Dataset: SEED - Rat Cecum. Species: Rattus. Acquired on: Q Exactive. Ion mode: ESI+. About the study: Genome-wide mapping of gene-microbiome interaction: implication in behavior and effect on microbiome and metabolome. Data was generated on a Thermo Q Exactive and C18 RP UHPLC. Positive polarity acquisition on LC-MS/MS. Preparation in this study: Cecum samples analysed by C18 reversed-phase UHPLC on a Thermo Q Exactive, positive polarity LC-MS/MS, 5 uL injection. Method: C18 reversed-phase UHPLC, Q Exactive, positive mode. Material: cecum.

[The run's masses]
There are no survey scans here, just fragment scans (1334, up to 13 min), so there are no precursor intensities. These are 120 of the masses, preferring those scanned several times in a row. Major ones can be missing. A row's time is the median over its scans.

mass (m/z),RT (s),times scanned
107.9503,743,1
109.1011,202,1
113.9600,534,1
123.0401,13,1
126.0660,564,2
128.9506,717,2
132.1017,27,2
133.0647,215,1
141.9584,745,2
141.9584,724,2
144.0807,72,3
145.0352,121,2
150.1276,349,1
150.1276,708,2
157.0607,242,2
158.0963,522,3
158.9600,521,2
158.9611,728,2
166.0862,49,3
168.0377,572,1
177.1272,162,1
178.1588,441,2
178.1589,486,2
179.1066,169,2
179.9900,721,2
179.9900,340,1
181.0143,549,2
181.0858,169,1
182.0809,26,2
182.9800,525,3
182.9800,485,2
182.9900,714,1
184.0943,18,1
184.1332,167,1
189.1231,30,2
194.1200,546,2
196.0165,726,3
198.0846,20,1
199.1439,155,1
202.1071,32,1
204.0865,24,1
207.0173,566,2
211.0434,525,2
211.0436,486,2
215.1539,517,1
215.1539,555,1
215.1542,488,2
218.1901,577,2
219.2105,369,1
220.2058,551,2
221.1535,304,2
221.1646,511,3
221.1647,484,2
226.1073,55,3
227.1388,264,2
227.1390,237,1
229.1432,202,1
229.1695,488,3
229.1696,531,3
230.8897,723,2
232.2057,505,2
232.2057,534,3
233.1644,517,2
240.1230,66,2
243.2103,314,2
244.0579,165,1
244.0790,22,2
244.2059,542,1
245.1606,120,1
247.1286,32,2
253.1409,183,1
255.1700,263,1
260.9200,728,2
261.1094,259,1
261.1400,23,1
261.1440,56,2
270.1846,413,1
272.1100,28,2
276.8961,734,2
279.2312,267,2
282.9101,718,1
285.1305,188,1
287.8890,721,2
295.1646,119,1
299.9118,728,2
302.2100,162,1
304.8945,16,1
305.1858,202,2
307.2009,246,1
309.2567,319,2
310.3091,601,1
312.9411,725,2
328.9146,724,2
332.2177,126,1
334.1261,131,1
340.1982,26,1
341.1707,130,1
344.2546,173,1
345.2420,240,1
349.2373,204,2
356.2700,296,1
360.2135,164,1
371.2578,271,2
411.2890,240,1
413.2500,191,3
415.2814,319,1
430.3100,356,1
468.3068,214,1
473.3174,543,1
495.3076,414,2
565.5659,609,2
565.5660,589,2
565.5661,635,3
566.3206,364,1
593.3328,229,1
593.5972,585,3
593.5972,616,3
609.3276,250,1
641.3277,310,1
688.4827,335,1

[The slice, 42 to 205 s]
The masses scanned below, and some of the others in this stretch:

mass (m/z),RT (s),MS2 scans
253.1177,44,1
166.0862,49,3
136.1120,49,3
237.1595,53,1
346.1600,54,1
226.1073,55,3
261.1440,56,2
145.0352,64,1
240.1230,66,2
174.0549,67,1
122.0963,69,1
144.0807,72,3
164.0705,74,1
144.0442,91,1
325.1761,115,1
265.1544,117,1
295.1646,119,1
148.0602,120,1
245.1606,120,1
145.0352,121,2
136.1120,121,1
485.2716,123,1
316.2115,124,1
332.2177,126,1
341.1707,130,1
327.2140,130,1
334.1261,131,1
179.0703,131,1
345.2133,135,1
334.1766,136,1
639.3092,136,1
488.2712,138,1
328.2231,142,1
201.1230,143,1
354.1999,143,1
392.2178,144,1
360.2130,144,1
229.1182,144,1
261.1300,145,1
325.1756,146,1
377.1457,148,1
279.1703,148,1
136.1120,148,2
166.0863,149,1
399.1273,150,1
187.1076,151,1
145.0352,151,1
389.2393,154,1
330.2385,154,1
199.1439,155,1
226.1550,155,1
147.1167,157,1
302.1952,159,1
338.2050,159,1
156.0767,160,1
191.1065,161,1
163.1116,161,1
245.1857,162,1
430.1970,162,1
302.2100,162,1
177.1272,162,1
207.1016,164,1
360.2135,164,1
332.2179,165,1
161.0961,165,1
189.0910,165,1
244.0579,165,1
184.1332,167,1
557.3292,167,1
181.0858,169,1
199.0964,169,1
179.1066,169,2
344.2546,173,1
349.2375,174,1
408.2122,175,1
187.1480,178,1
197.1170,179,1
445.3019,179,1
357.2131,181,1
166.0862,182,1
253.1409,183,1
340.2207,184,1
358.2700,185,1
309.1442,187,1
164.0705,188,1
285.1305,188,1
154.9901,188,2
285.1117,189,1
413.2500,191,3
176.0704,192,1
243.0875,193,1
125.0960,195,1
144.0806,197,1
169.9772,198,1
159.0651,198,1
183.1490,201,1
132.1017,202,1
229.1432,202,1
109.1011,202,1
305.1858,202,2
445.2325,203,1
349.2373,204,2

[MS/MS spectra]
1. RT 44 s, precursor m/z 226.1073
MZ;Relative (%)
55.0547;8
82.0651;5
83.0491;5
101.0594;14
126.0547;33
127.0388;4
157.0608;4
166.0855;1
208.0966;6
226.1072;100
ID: Best ion formula, uncertain: C11H16NO4+. Estimated probability 0.63.
Assigned peaks: m/z 55.0547 C4H7+; m/z 82.0651 C5H8N+; m/z 83.0491 C5H7O+; m/z 101.0594 C5H9O2+; m/z 126.0547 C6H8NO2+; m/z 127.0388 C6H7O3+ (loss of C5H9NO); m/z 166.0855 C9H12NO2+ (loss of C2H4O2); m/z 208.0966 C11H14NO3+ (loss of H2O); m/z 226.1072 precursor
Possible structures for C11H15NO4 [M+H]+ (probability): 0.35 5-(3-hydroxy-2-methyl-4-oxo-1-pyridinyl)pentanoic acid, Cc1c(O)c(=O)ccn1CCCCC(=O)O; 0.65 none of these

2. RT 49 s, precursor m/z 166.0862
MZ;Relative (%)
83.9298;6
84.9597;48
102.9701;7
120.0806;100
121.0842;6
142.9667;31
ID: The ion is C9H12NO2+. Possibly formed in the source. Estimated probability 0.99.
Assigned peaks: m/z 120.0806 C8H10N+ (loss of CH2O2)

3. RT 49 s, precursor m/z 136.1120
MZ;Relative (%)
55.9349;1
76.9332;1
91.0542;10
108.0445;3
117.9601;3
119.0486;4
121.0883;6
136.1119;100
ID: The ion is C9H14N+. Estimated probability 1.00.
Assigned peaks: m/z 91.0542 C7H7+ (loss of C2H7N); m/z 121.0883 C8H11N+•; m/z 136.1119 precursor

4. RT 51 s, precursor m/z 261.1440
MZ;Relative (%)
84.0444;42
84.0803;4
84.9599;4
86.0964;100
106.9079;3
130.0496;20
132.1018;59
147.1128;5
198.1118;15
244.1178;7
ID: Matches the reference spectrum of gamma-Glutamylleucine. Formula C11H20N2O5, ion [M+H]+, structure C(=O)(CCC(N)C(=O)O)NC(CC(C)C)C(=O)O. No standard was run, so an isomer is possible. Belongs to Organic acids and derivatives / Carboxylic acids and derivatives.
Assigned peaks: m/z 84.0444 C4H6NO+; m/z 86.0964 C5H12N+; m/z 130.0496 C5H8NO3+; m/z 132.1018 C6H14NO2+; m/z 198.1118 C10H16NO3+ (loss of CH5NO2); m/z 244.1178 C11H18NO5+ (loss of NH3)

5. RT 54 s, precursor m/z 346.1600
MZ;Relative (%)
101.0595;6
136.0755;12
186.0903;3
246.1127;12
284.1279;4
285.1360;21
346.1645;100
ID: Fragments with one fitting formula: 136.0755 C8H10NO+, 101.0595 C5H9O2+. Often a marker: 136.0755 (tyrosine immonium); isomers are possible.

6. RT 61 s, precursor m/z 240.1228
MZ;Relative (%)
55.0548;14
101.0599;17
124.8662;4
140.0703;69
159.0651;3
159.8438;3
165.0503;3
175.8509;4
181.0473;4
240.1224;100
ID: Ion C12H18NO4+, likely [M+H]+ of C12H17NO4; structure open. This scan alone may not settle the call. Estimated probability 0.79.
Assigned peaks: m/z 55.0548 C4H7+; m/z 101.0599 C5H9O2+; m/z 140.0703 C7H10NO2+; m/z 159.0651 C7H11O4+ (loss of C5H7N); m/z 240.1224 precursor

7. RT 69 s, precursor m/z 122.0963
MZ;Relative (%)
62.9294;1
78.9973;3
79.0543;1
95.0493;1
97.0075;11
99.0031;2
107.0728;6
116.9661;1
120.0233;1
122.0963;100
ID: Ion C8H12N+, likely [M+H]+ of C8H11N; structure open.

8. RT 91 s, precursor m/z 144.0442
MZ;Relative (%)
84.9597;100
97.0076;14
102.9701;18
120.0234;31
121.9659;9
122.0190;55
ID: Best ion formula, uncertain: C9H6NO+. Another ion of the same compound would help confirm this. Some main peaks are unassigned, so the spectrum may be mixed.

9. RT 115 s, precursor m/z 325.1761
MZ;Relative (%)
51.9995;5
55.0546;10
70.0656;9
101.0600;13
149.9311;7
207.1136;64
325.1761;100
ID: Best ion formula, uncertain: C16H25N2O5+. This scan alone may not settle the call.

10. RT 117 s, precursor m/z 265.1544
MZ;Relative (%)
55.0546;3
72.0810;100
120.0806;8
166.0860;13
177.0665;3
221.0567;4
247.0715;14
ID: Tentatively Valylphenylalanine, CC(C)C(N)C(=O)NC(Cc1ccccc1)C(=O)O or a related isomer (C14H20N2O3, [M+H]+). Estimated probability 0.52.
Assigned peaks: m/z 72.0810 C4H10N+; m/z 120.0806 C8H10N+; m/z 166.0860 C9H12NO2+ (loss of C5H9NO)

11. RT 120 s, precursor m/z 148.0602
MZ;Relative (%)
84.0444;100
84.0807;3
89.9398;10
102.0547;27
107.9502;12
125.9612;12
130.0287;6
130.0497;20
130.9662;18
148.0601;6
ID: Likely glutamic acid, NC(CCC(=O)O)C(=O)O (C5H9NO4, [M+H]+). Estimated probability 0.88. Likely class: Carboxylic acids and derivatives. This scan alone may not settle the call.
Assigned peaks: m/z 84.0444 C4H6NO+ (loss of CH2O2 + H2O); m/z 102.0547 C4H8NO2+ (loss of CH2O2); m/z 130.0497 C5H8NO3+ (loss of H2O); m/z 148.0601 precursor
Possible structures for C5H9NO4 [M+H]+ (probability): 0.88 glutamic acid, NC(CCC(=O)O)C(=O)O; 0.12 none of these

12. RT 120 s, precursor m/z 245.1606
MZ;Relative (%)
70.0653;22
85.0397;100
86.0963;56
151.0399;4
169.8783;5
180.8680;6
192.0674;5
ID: Formula candidates: C10H21N4O3+, score 0.64. The first would be C10H20N4O3 as [M+H]+. Assuming C10H21N4O3+: fragments: 86.0963 C5H12N+, 85.0397 C3H5N2O+, 70.0653 C4H8N+.

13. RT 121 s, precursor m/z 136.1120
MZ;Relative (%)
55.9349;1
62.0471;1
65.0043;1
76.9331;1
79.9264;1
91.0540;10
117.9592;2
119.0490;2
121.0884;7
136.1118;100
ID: The ion is C9H14N+. Estimated probability 1.00.
Assigned peaks: m/z 91.0540 C7H7+ (loss of C2H7N); m/z 121.0884 C8H11N+•; m/z 136.1118 precursor

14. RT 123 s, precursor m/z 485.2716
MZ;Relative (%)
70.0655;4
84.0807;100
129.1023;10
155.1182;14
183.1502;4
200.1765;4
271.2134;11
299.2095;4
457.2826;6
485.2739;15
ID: Best ion formula, uncertain: C21H37N6O7+. The call may need more than this one scan. Estimated probability 0.67.
Assigned peaks: m/z 70.0655 C4H8N+; m/z 84.0807 C5H10N+; m/z 129.1023 C6H13N2O+; m/z 155.1182 C8H15N2O+; m/z 271.2134 C13H27N4O2+; m/z 485.2739 precursor
Possible structures for C21H36N6O7 [M+H]+ (probability): 0.07 CCC(C)C(NC(=O)C1CCCN1C(=O)C(CCC(N)=O)NC(=O)C(N)CCC(N)=O)C(=O)O (in silico); 0.04 CC(C)CC(NC(=O)C1CCCN1C(=O)C(CCC(N)=O)NC(=O)C(N)CCC(N)=O)C(=O)O (in silico); 0.89 none of these

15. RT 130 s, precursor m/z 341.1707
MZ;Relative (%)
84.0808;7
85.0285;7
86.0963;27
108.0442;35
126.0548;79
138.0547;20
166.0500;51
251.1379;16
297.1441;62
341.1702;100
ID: Ion C16H25N2O6+, likely [M+H]+ of C16H24N2O6; structure open. This scan alone may not settle the call. Estimated probability 0.71.
Assigned peaks: m/z 84.0808 C5H10N+; m/z 85.0285 C4H5O2+; m/z 86.0963 C5H12N+; m/z 108.0442 C6H6NO+; m/z 126.0548 C6H8NO2+; m/z 138.0547 C7H8NO2+; m/z 166.0500 C8H8NO3+; m/z 251.1379 C13H19N2O3+ (loss of C3H6O3); m/z 297.1441 C14H21N2O5+ (loss of C2H4O); m/z 341.1702 precursor

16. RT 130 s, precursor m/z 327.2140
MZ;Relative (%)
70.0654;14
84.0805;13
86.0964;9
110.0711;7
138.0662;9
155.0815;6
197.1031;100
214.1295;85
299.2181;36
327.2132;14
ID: Mass differences fit CO to 299.2181. Fragments with one fitting formula: 138.0662 C6H8N3O+, 110.0711 C5H8N3+, 86.0964 C5H12N+, 84.0805 C5H10N+, 70.0654 C4H8N+. Formula candidates: C14H27N6O3+, score 0.13.

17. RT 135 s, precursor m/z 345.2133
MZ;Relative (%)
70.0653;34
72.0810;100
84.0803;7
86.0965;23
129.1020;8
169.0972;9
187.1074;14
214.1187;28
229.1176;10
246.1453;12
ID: Ion C15H29N4O5+, likely [M+H]+ of C15H28N4O5; structure open. Estimated probability 0.93.
Assigned peaks: m/z 70.0653 C4H8N+; m/z 72.0810 C4H10N+; m/z 84.0803 C5H10N+; m/z 86.0965 C5H12N+; m/z 129.1020 C6H13N2O+; m/z 169.0972 C8H13N2O2+; m/z 187.1074 C8H15N2O3+; m/z 214.1187 C9H16N3O3+; m/z 229.1176 C10H17N2O4+; m/z 246.1453 C10H20N3O4+ (loss of C5H9NO)
Possible structures for C15H28N4O5 [M+H]+ (probability): 0.15 Val-Asn-Ile, CCC(C)C(NC(=O)C(CC(N)=O)NC(=O)C(N)C(C)C)C(=O)O; 0.85 none of these

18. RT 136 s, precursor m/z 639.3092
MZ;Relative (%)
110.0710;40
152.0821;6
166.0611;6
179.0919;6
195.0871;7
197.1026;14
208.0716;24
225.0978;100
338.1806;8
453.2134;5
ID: Best ion formula, uncertain: C27H43N8O10+. Estimated probability 0.62.
Assigned peaks: m/z 110.0710 C5H8N3+; m/z 152.0821 C7H10N3O+; m/z 166.0611 C7H8N3O2+; m/z 195.0871 C8H11N4O2+; m/z 208.0716 C9H10N3O3+; m/z 225.0978 C9H13N4O3+; m/z 453.2134 C24H29N4O5+

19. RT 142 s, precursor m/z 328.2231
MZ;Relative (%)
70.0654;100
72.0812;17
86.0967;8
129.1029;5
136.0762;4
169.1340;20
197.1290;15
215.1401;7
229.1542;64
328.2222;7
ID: Tentatively Diprotin B, CC(C)CC(NC(=O)C1CCCN1C(=O)C(N)C(C)C)C(=O)O or a related isomer (C16H29N3O4, [M+H]+). Estimated probability 0.52. Likely class: Carboxylic acids and derivatives.
Assigned peaks: m/z 70.0654 C4H8N+; m/z 72.0812 C4H10N+; m/z 86.0967 C5H12N+; m/z 129.1029 C6H13N2O+; m/z 169.1340 C9H17N2O+; m/z 197.1290 C10H17N2O2+; m/z 229.1542 C11H21N2O3+ (loss of C5H9NO); m/z 328.2222 precursor
Possible structures for C16H29N3O4 [M+H]+ (probability): 0.30 Diprotin B, CC(C)CC(NC(=O)C1CCCN1C(=O)C(N)C(C)C)C(=O)O; 0.11 CCC(C)C(NC(=O)C1CCCN1C(=O)C(N)C(C)C)C(=O)O; 0.59 none of these

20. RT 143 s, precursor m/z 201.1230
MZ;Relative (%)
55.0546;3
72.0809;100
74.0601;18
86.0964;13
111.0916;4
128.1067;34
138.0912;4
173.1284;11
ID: The ion is C9H17N2O3+. Estimated probability 1.00.
Assigned peaks: m/z 72.0809 C4H10N+; m/z 74.0601 C3H8NO+; m/z 86.0964 C5H12N+; m/z 111.0916 C6H11N2+ (loss of C3H6O3); m/z 128.1067 C7H14NO+ (loss of C2H3NO2); m/z 138.0912 C8H12NO+ (loss of CH5NO2); m/z 173.1284 C8H17N2O2+ (loss of CO)

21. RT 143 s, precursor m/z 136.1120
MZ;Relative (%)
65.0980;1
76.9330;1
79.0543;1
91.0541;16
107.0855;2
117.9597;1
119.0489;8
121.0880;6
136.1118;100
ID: The ion is C9H14N+. Estimated probability 1.00.
Assigned peaks: m/z 79.0543 C6H7+ (loss of C3H7N); m/z 91.0541 C7H7+ (loss of C2H7N); m/z 107.0855 C8H11+ (loss of CH3N); m/z 121.0880 C8H11N+•; m/z 136.1118 precursor

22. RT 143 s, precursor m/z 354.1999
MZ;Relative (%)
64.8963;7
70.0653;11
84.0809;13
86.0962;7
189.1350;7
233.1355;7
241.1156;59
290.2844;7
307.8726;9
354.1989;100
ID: Best ion formula, uncertain: C15H29N3NaO5+. Estimated probability 0.66.
Assigned peaks: m/z 70.0653 C4H8N+; m/z 84.0809 C5H10N+; m/z 86.0962 C5H12N+; m/z 189.1350 C10H18N2Na+; m/z 241.1156 C9H18N2NaO4+; m/z 354.1989 precursor

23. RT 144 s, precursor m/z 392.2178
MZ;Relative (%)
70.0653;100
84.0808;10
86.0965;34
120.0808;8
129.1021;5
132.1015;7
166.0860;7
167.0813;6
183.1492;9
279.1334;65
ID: Tentatively Ile-Pro-Tyr, CCC(C)C(N)C(=O)N1CCCC1C(=O)NC(Cc1ccc(O)cc1)C(=O)O or a related isomer (C20H29N3O5, [M+H]+). Estimated probability 0.52. Likely class: Carboxylic acids and derivatives.
Assigned peaks: m/z 70.0653 C4H8N+; m/z 84.0808 C5H10N+; m/z 86.0965 C5H12N+; m/z 120.0808 C8H10N+; m/z 129.1021 C6H13N2O+; m/z 132.1015 C6H14NO2+; m/z 166.0860 C9H12NO2+; m/z 167.0813 C8H11N2O2+; m/z 183.1492 C10H19N2O+; m/z 279.1334 C14H19N2O4+
Possible structures for C20H29N3O5 [M+H]+ (probability): 0.29 Ile-Pro-Tyr, CCC(C)C(N)C(=O)N1CCCC1C(=O)NC(Cc1ccc(O)cc1)C(=O)O; 0.15 Leu-Pro-Tyr, CC(C)CC(N)C(=O)N1CCCC1C(=O)NC(Cc1ccc(O)cc1)C(=O)O; 0.56 none of these

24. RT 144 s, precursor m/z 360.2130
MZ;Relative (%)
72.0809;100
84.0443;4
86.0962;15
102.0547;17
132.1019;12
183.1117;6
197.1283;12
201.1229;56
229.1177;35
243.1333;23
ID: Ion C16H30N3O6+, likely [M+H]+ of C16H29N3O6; structure open. Estimated probability 0.99.
Assigned peaks: m/z 72.0809 C4H10N+; m/z 84.0443 C4H6NO+; m/z 86.0962 C5H12N+; m/z 102.0547 C4H8NO2+; m/z 132.1019 C6H14NO2+; m/z 183.1117 C9H15N2O2+; m/z 197.1283 C10H17N2O2+; m/z 201.1229 C9H17N2O3+; m/z 229.1177 C10H17N2O4+; m/z 243.1333 C11H19N2O4+

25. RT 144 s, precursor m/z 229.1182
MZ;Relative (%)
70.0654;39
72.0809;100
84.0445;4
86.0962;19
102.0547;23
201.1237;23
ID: Best ion formula, uncertain: C10H17N2O4+. Estimated probability 0.85. Likely class: Carboxylic acids and derivatives.
Assigned peaks: m/z 70.0654 C4H8N+; m/z 72.0809 C4H10N+; m/z 84.0445 C4H6NO+; m/z 86.0962 C5H12N+; m/z 102.0547 C4H8NO2+; m/z 201.1237 C9H17N2O3+ (loss of CO)

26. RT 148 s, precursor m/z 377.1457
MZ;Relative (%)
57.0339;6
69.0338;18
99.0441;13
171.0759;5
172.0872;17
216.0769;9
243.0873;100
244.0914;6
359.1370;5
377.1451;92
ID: Neutral formula C17H20N4O6 ([M+H]+); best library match Riboflavin, SMILES Cc1cc2nc3c(O)nc(=O)nc-3n(CC(O)C(O)C(O)CO)c2cc1C. Belongs to Organoheterocyclic compounds > Pteridines and derivatives.
Assigned peaks: m/z 57.0339 C3H5O+; m/z 69.0338 C4H5O+; m/z 99.0441 C5H7O2+; m/z 172.0872 C10H10N3+; m/z 216.0769 C11H10N3O2+; m/z 243.0873 C12H11N4O2+; m/z 377.1451 precursor

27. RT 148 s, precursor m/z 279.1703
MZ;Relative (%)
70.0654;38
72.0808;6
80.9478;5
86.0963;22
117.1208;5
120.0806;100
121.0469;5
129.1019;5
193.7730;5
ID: Tentatively H-Leu-Phe-OH, CC(C)CC(N)C(=O)NC(Cc1ccccc1)C(=O)O or a related isomer (C15H22N2O3, [M+H]+). Estimated probability 0.67. Likely class: Carboxylic acids and derivatives.
Assigned peaks: m/z 70.0654 C4H8N+; m/z 72.0808 C4H10N+; m/z 86.0963 C5H12N+; m/z 120.0806 C8H10N+; m/z 129.1019 C6H13N2O+
Possible structures for C15H22N2O3 [M+H]+ (probability): 0.30 H-Leu-Phe-OH, CC(C)CC(N)C(=O)NC(Cc1ccccc1)C(=O)O; 0.11 Phenylalanylisoleucine, CCC(C)C(NC(=O)C(N)Cc1ccccc1)C(=O)O; 0.08 H-Ile-Phe, CCC(C)C(N)C(=O)NC(Cc1ccccc1)C(=O)O; 0.03 H-Phe-Leu-OH, CC(C)CC(NC(=O)C(N)Cc1ccccc1)C(=O)O; 0.48 none of these

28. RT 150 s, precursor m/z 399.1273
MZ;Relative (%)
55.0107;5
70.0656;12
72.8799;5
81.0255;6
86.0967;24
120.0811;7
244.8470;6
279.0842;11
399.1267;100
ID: Appears at about the same time as scan 26, and the two masses fit one molecule, C17H20N4O6, as [M+H]+ there and [M+Na]+ here. Likely Riboflavin, Cc1cc2nc3c(=O)[nH]c(=O)nc-3n(CC(O)C(O)C(O)CO)c2cc1C (C17H20N4O6, [M+Na]+). This scan alone may not settle the call. Estimated probability 0.77.
Assigned peaks: m/z 70.0656 C4H8N+; m/z 86.0967 C5H12N+; m/z 120.0811 C8H10N+; m/z 399.1267 precursor
Possible structures for C17H20N4O6 [M+Na]+ (probability): 0.77 Riboflavin, Cc1cc2nc3c(=O)[nH]c(=O)nc-3n(CC(O)C(O)C(O)CO)c2cc1C; 0.23 none of these

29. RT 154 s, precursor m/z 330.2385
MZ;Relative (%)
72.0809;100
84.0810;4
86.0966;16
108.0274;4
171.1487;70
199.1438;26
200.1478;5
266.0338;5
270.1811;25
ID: Ion C16H32N3O4+, likely [M+H]+ of C16H31N3O4; structure open. Estimated probability 0.97.
Assigned peaks: m/z 72.0809 C4H10N+; m/z 86.0966 C5H12N+; m/z 171.1487 C9H19N2O+; m/z 199.1438 C10H19N2O2+; m/z 270.1811 C13H24N3O3+ (loss of C3H8O)
Possible structures for C16H31N3O4 [M+H]+ (probability): 0.29 Val-Val-Leu, CC(C)CC(NC(=O)C(NC(=O)C(N)C(C)C)C(C)C)C(=O)O; 0.18 Val-Val-Ile, CCC(C)C(NC(=O)C(NC(=O)C(N)C(C)C)C(C)C)C(=O)O; 0.53 none of these

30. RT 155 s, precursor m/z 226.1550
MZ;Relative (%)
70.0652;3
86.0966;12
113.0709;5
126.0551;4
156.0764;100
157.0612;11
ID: Ion C11H20N3O2+, likely [M+H]+ of C11H19N3O2; structure open. This scan alone may not settle the call. Estimated probability 0.85.
Assigned peaks: m/z 86.0966 C5H12N+; m/z 113.0709 C5H9N2O+; m/z 126.0551 C6H8NO2+; m/z 156.0764 C6H10N3O2+ (loss of C5H10)
Possible structures for C11H19N3O2 [M+H]+ (probability): 0.31 CCCC(C)C1(CC)C(=N)NC(O)=NC1=O; 0.69 none of these

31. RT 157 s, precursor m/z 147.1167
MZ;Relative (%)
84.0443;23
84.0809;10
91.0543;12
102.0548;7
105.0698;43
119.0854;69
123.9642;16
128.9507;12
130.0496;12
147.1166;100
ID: Mass differences fit C2H4 to 119.0854, C3H6 to 105.0698, C4H8 to 91.0543. Fragments with one fitting formula: 119.0854 C9H11+, 105.0698 C8H9+, 91.0543 C7H7+. Often a marker: 91.0543 (benzyl or tropylium); isomers are possible.

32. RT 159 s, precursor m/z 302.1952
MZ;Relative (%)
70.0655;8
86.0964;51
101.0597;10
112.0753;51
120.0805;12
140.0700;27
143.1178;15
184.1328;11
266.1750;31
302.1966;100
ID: Ion C15H28NO5+, likely [M+H]+ of C15H27NO5; structure open. Estimated probability 0.84.
Assigned peaks: m/z 70.0655 C4H8N+; m/z 86.0964 C5H12N+; m/z 101.0597 C5H9O2+; m/z 112.0753 C6H10NO+; m/z 120.0805 C8H10N+; m/z 140.0700 C7H10NO2+; m/z 184.1328 C10H18NO2+; m/z 266.1750 C15H24NO3+ (loss of 2 H2O); m/z 302.1966 precursor

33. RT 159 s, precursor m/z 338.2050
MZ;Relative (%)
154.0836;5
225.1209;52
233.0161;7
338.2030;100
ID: Best ion formula, uncertain: C15H29N3NaO4+. Estimated probability 0.73.
Assigned peaks: m/z 154.0836 C6H13NNaO2+; m/z 225.1209 C9H18N2NaO3+; m/z 338.2030 precursor

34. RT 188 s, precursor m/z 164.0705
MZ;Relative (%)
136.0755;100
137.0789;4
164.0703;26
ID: The ion is C9H10NO2+. This scan alone may not settle the call. Estimated probability 0.97.
Assigned peaks: m/z 136.0755 C8H10NO+ (loss of CO); m/z 164.0703 precursor

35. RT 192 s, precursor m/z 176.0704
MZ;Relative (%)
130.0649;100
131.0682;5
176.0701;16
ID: Likely Indole-3-acetic acid, O=C(O)Cc1c[nH]c2ccccc12 (C10H9NO2, [M+H]+). Estimated probability 0.77.
Assigned peaks: m/z 130.0649 C9H8N+ indolylmethyl (quinolinium); m/z 176.0701 precursor
Possible structures for C10H9NO2 [M+H]+ (probability): 0.77 Indole-3-acetic acid, O=C(O)Cc1c[nH]c2ccccc12; 0.23 none of these

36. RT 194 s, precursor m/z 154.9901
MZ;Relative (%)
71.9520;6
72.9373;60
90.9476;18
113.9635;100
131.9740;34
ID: Likely inorganic or metal-containing ion. Estimated probability 0.80.

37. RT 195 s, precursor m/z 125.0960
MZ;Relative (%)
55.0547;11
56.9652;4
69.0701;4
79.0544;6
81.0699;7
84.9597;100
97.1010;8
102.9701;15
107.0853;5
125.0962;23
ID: Ion C8H13O+, likely [M+H]+ of C8H12O; structure open. Some main peaks are unassigned, so the spectrum may be mixed.

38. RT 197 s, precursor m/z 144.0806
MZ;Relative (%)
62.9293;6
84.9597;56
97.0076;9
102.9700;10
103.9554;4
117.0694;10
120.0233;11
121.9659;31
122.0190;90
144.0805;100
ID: The ion is C10H10N+. Possibly formed in the source. Some main peaks are unassigned, so the spectrum may be mixed.

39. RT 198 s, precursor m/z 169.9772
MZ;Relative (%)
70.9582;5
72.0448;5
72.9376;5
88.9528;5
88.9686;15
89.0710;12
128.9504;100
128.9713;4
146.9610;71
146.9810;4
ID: Likely inorganic or metal-containing ion. Estimated probability 0.80.

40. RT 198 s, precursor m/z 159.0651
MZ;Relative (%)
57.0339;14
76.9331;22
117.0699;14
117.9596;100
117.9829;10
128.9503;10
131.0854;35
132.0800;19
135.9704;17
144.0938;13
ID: Best ion formula, uncertain: C7H11O4+. This scan alone may not settle the call.

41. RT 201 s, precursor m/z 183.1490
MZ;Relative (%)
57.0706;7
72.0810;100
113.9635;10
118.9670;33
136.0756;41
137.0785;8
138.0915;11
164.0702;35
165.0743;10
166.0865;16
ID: The ion is C10H19N2O+. Some main peaks are unassigned, so the spectrum may be mixed.

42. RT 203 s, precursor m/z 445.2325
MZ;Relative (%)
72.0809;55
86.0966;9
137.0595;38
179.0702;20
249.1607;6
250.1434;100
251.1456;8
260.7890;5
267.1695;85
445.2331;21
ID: [M+H]+ of C24H32N2O6; best candidate, uncertain: JBIR-94, COc1cc(CCC(=O)NCCCCNC(=O)CCc2ccc(O)c(OC)c2)ccc1O. Estimated probability 0.69. Likely class: Phenols.
Assigned peaks: m/z 72.0809 C4H10N+; m/z 86.0966 C5H12N+; m/z 137.0595 C8H9O2+; m/z 179.0702 C10H11O3+; m/z 250.1434 C14H20NO3+; m/z 267.1695 C14H23N2O3+; m/z 445.2331 precursor
Possible structures for C24H32N2O6 [M+H]+ (probability): 0.69 JBIR-94, COc1cc(CCC(=O)NCCCCNC(=O)CCc2ccc(O)c(OC)c2)ccc1O; 0.31 none of these

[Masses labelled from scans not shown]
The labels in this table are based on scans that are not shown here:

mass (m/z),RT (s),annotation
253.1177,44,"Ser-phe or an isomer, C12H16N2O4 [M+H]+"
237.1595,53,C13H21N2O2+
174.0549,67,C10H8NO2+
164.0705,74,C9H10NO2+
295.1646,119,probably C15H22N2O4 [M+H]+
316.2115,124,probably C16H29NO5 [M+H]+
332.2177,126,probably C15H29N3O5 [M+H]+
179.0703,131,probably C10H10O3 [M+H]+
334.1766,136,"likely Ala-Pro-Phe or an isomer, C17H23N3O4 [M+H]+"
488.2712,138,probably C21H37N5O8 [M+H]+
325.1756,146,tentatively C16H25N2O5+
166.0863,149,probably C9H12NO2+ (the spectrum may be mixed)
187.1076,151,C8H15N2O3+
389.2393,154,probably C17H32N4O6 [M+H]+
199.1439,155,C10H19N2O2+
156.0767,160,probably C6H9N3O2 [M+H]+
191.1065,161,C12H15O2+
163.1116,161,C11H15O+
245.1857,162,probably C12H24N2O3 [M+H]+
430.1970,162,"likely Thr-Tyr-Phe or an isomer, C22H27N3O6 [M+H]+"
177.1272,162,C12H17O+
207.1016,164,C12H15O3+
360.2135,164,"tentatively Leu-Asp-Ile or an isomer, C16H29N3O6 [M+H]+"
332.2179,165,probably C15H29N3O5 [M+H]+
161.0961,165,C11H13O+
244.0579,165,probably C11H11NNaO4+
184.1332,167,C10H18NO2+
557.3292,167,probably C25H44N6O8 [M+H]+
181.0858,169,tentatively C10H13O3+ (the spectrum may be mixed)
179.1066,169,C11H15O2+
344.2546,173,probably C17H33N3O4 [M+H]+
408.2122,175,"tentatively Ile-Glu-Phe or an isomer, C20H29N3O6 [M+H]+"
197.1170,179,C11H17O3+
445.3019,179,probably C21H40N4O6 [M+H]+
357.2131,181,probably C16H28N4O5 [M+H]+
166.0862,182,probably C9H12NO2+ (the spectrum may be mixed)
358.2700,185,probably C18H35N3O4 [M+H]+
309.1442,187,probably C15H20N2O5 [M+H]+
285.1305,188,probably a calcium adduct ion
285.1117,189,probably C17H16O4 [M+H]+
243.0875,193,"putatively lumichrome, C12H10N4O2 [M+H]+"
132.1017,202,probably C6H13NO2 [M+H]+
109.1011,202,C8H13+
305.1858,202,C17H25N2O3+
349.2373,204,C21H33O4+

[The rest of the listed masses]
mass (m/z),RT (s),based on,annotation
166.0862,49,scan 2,C9H12NO2+
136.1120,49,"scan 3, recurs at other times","C9H14N+ (perhaps background, or a peak's tail)"
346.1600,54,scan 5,unknown
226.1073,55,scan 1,tentatively C11H16NO4+
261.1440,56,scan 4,"putatively gamma-Glutamylleucine or an isomer, C11H20N2O5 [M+H]+"
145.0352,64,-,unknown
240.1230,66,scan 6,probably C12H17NO4 [M+H]+
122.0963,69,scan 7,probably C8H11N [M+H]+
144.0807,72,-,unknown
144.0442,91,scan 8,tentatively C9H6NO+ (the spectrum may be mixed)
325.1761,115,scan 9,tentatively C16H25N2O5+
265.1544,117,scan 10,"tentatively Valylphenylalanine or an isomer, C14H20N2O3 [M+H]+"
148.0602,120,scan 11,"likely glutamic acid, C5H9NO4 [M+H]+"
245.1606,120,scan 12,unknown
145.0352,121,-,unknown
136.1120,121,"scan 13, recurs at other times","C9H14N+ (perhaps background, or a peak's tail)"
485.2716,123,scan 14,tentatively C21H37N6O7+
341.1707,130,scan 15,probably C16H24N2O6 [M+H]+
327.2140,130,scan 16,unknown
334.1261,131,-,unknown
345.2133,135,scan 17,probably C15H28N4O5 [M+H]+
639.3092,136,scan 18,tentatively C27H43N8O10+
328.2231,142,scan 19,"tentatively Diprotin B or an isomer, C16H29N3O4 [M+H]+"
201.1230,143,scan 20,C9H17N2O3+
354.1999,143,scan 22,tentatively C15H29N3NaO5+
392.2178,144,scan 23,"tentatively Ile-Pro-Tyr or an isomer, C20H29N3O5 [M+H]+"
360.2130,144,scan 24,probably C16H29N3O6 [M+H]+
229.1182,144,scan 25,tentatively C10H17N2O4+
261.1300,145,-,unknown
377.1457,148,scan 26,"putatively Riboflavin, C17H20N4O6 [M+H]+"
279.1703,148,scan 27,"tentatively H-Leu-Phe-OH or an isomer, C15H22N2O3 [M+H]+"
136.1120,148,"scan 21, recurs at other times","C9H14N+ (perhaps background, or a peak's tail)"
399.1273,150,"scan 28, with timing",probably [M+Na]+ of the molecule that gives 377.1457 (putatively Riboflavin)
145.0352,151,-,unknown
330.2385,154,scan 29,probably C16H31N3O4 [M+H]+
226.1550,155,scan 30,probably C11H19N3O2 [M+H]+
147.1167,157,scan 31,unknown
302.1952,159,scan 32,probably C15H27NO5 [M+H]+
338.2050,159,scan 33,tentatively C15H29N3NaO4+
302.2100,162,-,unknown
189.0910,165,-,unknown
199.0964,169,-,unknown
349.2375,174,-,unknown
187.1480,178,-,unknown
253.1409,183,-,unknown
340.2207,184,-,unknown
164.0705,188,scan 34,probably C9H10NO2+
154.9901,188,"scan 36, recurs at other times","probably an inorganic or metal-containing ion (perhaps background, or a peak's tail)"
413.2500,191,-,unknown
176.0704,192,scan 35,"likely Indole-3-acetic acid, C10H9NO2 [M+H]+"
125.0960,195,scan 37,probably C8H12O [M+H]+ (the spectrum may be mixed)
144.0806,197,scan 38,probably C10H10N+ (the spectrum may be mixed)
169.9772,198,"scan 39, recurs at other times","probably an inorganic or metal-containing ion (perhaps background, or a peak's tail)"
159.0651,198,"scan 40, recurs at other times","tentatively C7H11O4+ (perhaps background, or a peak's tail)"
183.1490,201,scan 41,probably C10H19N2O+ (the spectrum may be mixed)
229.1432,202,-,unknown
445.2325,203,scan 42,"tentatively JBIR-94, C24H32N2O6 [M+H]+"

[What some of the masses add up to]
- At 148 s, 2 masses probably come from one molecule, putatively Riboflavin (C17H20N4O6): 377.1457 [M+H]+ and 399.1273 [M+Na]+.